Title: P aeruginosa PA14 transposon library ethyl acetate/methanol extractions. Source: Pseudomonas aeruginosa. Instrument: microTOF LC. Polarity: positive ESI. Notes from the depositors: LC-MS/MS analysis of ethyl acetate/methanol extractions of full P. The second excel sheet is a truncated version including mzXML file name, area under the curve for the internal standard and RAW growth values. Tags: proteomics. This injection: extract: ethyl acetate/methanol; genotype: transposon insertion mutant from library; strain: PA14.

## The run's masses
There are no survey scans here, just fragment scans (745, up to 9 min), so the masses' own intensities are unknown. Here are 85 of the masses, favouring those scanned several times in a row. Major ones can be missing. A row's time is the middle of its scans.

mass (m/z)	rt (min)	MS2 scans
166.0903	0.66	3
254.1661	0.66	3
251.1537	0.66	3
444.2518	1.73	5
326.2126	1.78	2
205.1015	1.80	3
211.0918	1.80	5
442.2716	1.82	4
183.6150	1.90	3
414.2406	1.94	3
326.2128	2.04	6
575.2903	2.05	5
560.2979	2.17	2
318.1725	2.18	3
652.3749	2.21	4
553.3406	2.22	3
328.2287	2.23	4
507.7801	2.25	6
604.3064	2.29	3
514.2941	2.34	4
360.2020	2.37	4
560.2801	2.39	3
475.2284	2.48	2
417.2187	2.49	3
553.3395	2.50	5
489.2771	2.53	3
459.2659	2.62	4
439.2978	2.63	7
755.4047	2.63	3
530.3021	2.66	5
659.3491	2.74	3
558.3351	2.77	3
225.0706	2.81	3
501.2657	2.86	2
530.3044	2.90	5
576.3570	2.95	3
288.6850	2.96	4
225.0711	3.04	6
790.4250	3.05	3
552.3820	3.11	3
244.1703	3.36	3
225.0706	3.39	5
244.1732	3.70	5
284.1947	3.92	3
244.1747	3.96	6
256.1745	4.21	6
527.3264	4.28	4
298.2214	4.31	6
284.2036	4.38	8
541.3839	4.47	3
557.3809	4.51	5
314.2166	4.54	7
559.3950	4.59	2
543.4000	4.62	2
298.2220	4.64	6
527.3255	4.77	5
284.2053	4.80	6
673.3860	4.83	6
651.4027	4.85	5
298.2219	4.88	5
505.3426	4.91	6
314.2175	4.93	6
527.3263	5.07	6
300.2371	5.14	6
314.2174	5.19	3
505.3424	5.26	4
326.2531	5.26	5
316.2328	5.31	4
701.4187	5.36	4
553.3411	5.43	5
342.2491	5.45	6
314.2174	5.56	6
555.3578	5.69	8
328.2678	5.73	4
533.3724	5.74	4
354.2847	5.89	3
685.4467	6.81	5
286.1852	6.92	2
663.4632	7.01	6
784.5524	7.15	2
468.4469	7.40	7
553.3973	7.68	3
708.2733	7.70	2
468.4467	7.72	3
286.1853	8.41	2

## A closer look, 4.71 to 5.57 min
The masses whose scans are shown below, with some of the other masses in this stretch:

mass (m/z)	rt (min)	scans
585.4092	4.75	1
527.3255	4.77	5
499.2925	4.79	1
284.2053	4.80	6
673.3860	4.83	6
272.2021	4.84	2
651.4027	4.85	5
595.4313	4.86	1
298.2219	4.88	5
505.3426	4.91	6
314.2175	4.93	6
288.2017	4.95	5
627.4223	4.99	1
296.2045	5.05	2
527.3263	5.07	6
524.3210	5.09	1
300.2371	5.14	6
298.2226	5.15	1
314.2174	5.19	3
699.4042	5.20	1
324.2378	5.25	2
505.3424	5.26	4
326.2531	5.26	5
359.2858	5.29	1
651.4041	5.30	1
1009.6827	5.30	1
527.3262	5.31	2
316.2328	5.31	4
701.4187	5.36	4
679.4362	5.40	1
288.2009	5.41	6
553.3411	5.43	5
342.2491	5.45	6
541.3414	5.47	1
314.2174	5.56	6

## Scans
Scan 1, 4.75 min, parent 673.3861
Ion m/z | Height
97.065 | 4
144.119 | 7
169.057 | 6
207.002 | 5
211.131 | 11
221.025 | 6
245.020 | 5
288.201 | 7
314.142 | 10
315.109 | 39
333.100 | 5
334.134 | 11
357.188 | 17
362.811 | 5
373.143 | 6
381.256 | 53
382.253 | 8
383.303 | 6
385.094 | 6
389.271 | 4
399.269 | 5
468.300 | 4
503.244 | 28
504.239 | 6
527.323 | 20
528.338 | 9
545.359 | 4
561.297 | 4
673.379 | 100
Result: Composition C32H58NaO13+; not identified further. (p = 0.95). Likely class: Fatty Acyls. This scan alone may not settle the call.
Peak assignments: 97.065 C6H9O+; 315.109 C14H19O8+; 373.143 C15H26NaO9+; 389.271 C22H38NaO4+; 399.269 C20H40NaO6+; 673.379 C32H58NaO13+ precursor

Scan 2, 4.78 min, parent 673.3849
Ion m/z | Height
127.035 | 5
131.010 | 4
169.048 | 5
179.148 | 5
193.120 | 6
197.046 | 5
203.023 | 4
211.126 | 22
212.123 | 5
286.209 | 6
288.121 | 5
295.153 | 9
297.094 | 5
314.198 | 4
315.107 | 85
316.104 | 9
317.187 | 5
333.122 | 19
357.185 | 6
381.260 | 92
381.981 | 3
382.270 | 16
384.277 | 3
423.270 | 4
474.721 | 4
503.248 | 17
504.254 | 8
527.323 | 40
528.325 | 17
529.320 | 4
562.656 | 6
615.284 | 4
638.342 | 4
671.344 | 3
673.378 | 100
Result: Tentatively Rha-Rha-C10-C10, CCCCCCCC(CC(=O)O)OC(=O)CC(CCCCCCC)OC1OC(C)C(O)C(O)C1OC1OC(C)C(O)C(O)C1O or a related isomer (C32H58O13, [M+Na]+). (p = 0.65). Likely class: Fatty Acyls.
Peak assignments: 127.035 C4H8NaO3+; 131.010 C6H4NaO2+; 193.120 C10H18NaO2+; 197.046 C9H9O5+; 673.378 C32H58NaO13+ precursor

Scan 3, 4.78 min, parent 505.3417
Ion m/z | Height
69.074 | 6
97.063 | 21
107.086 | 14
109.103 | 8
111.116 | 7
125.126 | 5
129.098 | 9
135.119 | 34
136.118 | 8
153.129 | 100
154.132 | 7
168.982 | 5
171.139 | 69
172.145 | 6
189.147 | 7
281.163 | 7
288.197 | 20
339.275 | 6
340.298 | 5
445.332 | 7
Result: [M+H]+ of C26H48O9; probably Rha-C10-C10, CCCCCCCC(CC(=O)O)OC(=O)CC(CCCCCCC)OC1OC(C)C(O)C(O)C1O or a near isomer. (p = 0.78). Likely class: Fatty Acyls.
Peak assignments: 97.063 C6H9O+; 107.086 C8H11+; 111.116 C8H15+; 153.129 C10H17O+; 171.139 C10H19O2+; 189.147 C10H21O3+

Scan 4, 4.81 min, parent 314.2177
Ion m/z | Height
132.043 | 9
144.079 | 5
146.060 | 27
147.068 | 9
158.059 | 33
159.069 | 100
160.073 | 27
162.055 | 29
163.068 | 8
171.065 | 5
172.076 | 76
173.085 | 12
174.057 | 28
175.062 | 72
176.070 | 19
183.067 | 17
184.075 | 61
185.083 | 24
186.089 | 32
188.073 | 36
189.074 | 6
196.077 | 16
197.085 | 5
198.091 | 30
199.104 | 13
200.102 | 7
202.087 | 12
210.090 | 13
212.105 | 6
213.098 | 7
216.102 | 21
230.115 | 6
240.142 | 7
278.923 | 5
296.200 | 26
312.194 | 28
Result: Reads as calcium adduct ion (CaC17H33NNa+). (p = 0.66)

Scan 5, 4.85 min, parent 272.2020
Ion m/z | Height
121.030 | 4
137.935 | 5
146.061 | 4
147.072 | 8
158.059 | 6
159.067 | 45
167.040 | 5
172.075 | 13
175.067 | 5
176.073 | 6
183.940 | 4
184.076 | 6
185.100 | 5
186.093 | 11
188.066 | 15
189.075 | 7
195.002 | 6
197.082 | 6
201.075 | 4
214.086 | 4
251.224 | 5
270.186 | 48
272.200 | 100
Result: Ion C18H26NO+, likely [M+H]+ of C18H25NO; structure open.

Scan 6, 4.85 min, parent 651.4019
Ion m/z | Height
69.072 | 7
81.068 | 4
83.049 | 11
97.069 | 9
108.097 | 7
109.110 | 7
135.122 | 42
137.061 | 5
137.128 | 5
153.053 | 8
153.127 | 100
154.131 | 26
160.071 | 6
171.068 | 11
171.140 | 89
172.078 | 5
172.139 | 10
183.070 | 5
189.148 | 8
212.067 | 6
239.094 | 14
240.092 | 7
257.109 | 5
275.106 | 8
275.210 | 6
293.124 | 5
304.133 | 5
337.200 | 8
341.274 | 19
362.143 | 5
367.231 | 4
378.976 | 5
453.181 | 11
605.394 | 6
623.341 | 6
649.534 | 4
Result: Comes out with scan 2, and together they fit one molecule, C32H58O13, as [M+Na]+ there and [M+H]+ here. The ion is then C32H59O13+.

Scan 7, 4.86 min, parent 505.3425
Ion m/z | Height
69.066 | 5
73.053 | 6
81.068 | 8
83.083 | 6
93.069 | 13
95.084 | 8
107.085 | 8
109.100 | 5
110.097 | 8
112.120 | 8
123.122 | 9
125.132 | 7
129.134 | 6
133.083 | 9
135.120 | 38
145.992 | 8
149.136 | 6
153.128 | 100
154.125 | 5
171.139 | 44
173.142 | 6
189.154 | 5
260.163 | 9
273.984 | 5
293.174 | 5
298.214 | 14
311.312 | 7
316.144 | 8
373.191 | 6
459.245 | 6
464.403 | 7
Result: [M+H]+ of C26H48O9; probably Rha-C10-C10, CCCCCCCC(CC(=O)O)OC(=O)CC(CCCCCCC)OC1OC(C)C(O)C(O)C1O or a near isomer. (p = 0.73). Likely class: Fatty Acyls.
Peak assignments: 81.068 C6H9+; 93.069 C7H9+; 95.084 C7H11+; 107.085 C8H11+; 109.100 C8H13+; 125.132 C9H17+; 153.128 C10H17O+; 171.139 C10H19O2+

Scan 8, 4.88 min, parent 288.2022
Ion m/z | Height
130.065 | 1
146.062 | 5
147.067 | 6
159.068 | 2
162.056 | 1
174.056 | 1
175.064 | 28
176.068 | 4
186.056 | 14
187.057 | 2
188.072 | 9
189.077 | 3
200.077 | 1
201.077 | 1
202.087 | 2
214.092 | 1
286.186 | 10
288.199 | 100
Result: Reads as calcium adduct ion (CaC17H30N+). (p = 0.56)

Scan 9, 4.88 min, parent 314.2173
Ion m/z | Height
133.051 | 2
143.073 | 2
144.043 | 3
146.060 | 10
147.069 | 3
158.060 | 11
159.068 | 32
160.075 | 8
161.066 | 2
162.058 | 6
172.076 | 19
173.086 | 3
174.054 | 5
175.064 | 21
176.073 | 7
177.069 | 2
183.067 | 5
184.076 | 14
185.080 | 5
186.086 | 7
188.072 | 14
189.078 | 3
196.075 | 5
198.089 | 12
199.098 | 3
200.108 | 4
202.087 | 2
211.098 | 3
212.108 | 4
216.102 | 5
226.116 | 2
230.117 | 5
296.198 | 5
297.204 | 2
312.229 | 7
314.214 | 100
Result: Reads as calcium adduct ion (CaC17H33NNa+). (p = 0.66)

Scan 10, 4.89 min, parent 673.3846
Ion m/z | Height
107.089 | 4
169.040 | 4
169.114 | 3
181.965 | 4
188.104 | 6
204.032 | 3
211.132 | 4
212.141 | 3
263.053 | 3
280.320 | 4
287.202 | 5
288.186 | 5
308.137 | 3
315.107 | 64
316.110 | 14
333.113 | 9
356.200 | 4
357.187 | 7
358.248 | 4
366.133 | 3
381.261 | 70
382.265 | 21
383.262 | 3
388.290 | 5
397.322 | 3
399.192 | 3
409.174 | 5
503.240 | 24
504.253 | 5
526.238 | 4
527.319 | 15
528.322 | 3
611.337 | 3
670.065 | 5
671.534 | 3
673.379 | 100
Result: Tentatively Rha-Rha-C10-C10, CCCCCCCC(CC(=O)O)OC(=O)CC(CCCCCCC)OC1OC(C)C(O)C(O)C1OC1OC(C)C(O)C(O)C1O or a related isomer (C32H58O13, [M+Na]+). (p = 0.64). Likely class: Fatty Acyls.
Peak assignments: 287.202 C19H27O2+; 383.262 C18H39O8+; 409.174 C17H29O11+; 527.319 C26H48NaO9+; 673.379 C32H58NaO13+ precursor

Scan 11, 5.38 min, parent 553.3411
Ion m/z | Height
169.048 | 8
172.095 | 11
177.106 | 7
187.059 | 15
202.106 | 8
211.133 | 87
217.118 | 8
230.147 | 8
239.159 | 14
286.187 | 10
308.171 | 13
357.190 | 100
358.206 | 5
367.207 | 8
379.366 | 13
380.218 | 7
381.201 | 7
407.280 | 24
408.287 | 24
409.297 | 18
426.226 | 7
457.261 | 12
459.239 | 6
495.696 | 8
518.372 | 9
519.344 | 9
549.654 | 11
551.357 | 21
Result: Ion C28H50NaO9+, likely [M+Na]+ of C28H50O9; structure open. (p = 0.86). Likely class: Fatty Acyls. This scan alone may not settle the call.
Candidates for C28H50O9 [M+Na]+, with the chance of each: 0.16 CCCCCCC=CCC(CC(=O)OC(CCCCCCC)CC(=O)O)OC1OC(C)C(O)C(O)C1O; 0.05 CCCCCCCC=CC(CC(=O)O)OC(=O)CC(CCCCCCC)OC1OC(C)C(O)C(O)C1O (in silico); 0.79 not listed
Peak assignments: 217.118 C12H18NaO2+; 367.207 C18H32NaO6+; 409.297 C24H41O5+

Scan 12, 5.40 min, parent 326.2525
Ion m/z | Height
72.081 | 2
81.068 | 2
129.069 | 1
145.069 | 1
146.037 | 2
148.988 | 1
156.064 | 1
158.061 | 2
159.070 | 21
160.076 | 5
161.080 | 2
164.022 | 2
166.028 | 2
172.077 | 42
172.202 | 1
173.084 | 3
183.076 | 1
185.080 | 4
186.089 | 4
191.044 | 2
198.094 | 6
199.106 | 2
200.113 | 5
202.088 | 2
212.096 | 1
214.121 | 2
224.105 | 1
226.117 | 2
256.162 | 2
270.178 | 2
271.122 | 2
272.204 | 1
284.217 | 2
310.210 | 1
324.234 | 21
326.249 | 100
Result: Ion C22H32NO+, likely [M+H]+ of C22H31NO; structure open.

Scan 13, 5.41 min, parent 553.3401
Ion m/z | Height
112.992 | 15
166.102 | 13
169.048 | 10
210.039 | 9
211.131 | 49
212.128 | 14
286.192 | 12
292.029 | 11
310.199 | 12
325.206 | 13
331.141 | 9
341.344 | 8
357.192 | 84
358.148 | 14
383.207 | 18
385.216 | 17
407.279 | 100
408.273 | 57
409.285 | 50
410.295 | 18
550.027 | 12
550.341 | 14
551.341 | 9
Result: Ion C28H50NaO9+, likely [M+Na]+ of C28H50O9; structure open. This scan alone may not settle the call. (p = 0.85).
Candidates for C28H50O9 [M+Na]+, with the chance of each: 0.16 CCCCCCC=CCC(CC(=O)OC(CCCCCCC)CC(=O)O)OC1OC(C)C(O)C(O)C1O; 0.05 CCCCCCCC=CC(CC(=O)O)OC(=O)CC(CCCCCCC)OC1OC(C)C(O)C(O)C1O (in silico); 0.79 not listed
Peak assignments: 331.141 C15H23O8+; 341.344 C22H45O2+; 385.216 C18H34NaO7+

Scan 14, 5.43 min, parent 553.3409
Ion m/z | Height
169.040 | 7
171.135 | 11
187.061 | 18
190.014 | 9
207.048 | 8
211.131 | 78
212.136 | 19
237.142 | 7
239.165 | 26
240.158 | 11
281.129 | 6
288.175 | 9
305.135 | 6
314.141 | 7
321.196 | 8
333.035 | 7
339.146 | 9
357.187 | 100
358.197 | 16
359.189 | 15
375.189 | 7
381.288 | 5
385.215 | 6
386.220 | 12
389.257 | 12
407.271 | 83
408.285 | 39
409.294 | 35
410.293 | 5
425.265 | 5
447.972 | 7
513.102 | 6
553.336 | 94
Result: Ion C28H50NaO9+, likely [M+Na]+ of C28H50O9; structure open. This scan alone may not settle the call. (p = 0.81).
Candidates for C28H50O9 [M+Na]+, with the chance of each: 0.16 CCCCCCC=CCC(CC(=O)OC(CCCCCCC)CC(=O)O)OC1OC(C)C(O)C(O)C1O; 0.05 CCCCCCCC=CC(CC(=O)O)OC(=O)CC(CCCCCCC)OC1OC(C)C(O)C(O)C1O (in silico); 0.79 not listed
Peak assignments: 187.061 C8H11O5+; 239.165 C14H23O3+; 305.135 C15H22NaO5+; 381.288 C19H41O7+; 385.215 C18H34NaO7+; 389.257 C20H37O7+; 553.336 C28H50NaO9+ precursor

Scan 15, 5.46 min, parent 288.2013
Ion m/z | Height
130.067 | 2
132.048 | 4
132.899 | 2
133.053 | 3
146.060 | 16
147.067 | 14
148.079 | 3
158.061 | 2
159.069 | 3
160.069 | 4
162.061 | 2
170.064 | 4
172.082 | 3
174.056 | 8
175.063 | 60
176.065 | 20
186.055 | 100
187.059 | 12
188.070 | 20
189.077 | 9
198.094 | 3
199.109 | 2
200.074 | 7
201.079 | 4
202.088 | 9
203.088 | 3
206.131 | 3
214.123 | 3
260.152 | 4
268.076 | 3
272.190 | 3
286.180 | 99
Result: Reads as calcium adduct ion (CaC17H30N+). (p = 0.56)

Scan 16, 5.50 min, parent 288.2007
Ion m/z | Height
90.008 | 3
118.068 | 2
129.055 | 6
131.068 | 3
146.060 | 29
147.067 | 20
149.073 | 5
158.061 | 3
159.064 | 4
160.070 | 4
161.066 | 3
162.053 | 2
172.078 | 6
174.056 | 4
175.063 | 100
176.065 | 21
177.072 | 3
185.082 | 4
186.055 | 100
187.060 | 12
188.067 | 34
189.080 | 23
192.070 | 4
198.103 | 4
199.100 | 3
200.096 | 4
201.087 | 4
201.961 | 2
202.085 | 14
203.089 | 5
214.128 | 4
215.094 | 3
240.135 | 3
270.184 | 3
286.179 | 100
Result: Reads as calcium adduct ion (CaC17H30N+). (p = 0.56)

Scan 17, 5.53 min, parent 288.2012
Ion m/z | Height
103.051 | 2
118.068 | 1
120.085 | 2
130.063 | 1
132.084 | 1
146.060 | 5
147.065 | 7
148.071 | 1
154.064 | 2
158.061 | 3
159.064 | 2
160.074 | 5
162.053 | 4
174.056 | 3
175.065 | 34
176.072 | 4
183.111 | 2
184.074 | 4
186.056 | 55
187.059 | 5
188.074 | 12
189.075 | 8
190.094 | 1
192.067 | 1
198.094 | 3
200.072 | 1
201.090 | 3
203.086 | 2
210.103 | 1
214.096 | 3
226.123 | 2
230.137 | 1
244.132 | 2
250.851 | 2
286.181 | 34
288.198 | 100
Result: Reads as calcium adduct ion (CaC17H30N+). (p = 0.56)

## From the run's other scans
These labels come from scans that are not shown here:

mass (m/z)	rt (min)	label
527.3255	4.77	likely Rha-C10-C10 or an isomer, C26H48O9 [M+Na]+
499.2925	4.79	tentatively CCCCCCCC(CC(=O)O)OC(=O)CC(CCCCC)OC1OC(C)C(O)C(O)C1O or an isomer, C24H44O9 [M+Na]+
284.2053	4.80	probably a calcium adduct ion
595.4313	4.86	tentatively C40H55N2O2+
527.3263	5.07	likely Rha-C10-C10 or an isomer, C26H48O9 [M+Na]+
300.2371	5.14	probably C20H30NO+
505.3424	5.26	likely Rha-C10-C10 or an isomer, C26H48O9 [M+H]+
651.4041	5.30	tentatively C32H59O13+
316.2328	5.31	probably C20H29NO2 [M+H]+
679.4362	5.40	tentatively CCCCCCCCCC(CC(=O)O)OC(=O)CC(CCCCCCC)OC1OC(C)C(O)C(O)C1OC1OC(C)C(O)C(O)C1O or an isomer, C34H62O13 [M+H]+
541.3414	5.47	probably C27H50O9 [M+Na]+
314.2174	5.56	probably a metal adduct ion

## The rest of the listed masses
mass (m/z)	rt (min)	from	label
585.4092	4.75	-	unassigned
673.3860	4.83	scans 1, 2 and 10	tentatively Rha-Rha-C10-C10 or an isomer, C32H58O13 [M+Na]+
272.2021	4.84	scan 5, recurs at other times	probably C18H25NO [M+H]+ (perhaps background, or a peak's tail)
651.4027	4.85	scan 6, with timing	probably [M+H]+ of the molecule that gives 673.3860 (tentatively Rha-Rha-C10-C10 or an isomer)
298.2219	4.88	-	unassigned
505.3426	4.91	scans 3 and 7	likely Rha-C10-C10 or an isomer, C26H48O9 [M+H]+
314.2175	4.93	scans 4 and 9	probably a calcium adduct ion
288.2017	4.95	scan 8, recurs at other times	probably a calcium adduct ion (perhaps background, or a peak's tail)
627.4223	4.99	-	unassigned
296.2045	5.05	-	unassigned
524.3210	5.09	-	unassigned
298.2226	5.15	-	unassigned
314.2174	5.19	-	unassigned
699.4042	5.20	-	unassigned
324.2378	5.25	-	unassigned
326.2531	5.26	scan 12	probably C22H31NO [M+H]+
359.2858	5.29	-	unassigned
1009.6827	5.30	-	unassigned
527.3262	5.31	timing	probably [M+Na]+ of the molecule that gives 505.3424 (likely Rha-C10-C10 or an isomer)
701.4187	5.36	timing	probably [M+Na]+ of the molecule that gives 679.4362 (C34H62O13)
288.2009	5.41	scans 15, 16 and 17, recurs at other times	probably a calcium adduct ion (perhaps background, or a peak's tail)
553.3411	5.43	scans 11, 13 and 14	probably C28H50O9 [M+Na]+
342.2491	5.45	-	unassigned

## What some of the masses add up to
- At 4.83 min, 2 masses probably come from one molecule, tentatively Rha-Rha-C10-C10 or an isomer (C32H58O13): 673.3860 [M+Na]+ and 651.4027 [M+H]+.
- At 5.26 min, 2 masses probably come from one molecule, likely Rha-C10-C10 or an isomer (C26H48O9): 505.3424 [M+H]+ and 527.3262 [M+Na]+.
- At 5.40 min, 2 masses probably come from one molecule, tentatively CCCCCCCCCC(CC(=O)O)OC(=O)CC(CCCCCCC)OC1OC(C)C(O)C(O)C1OC1OC(C)C(O)C(O)C1O or an isomer (C34H62O13): 679.4362 [M+H]+ and 701.4187 [M+Na]+.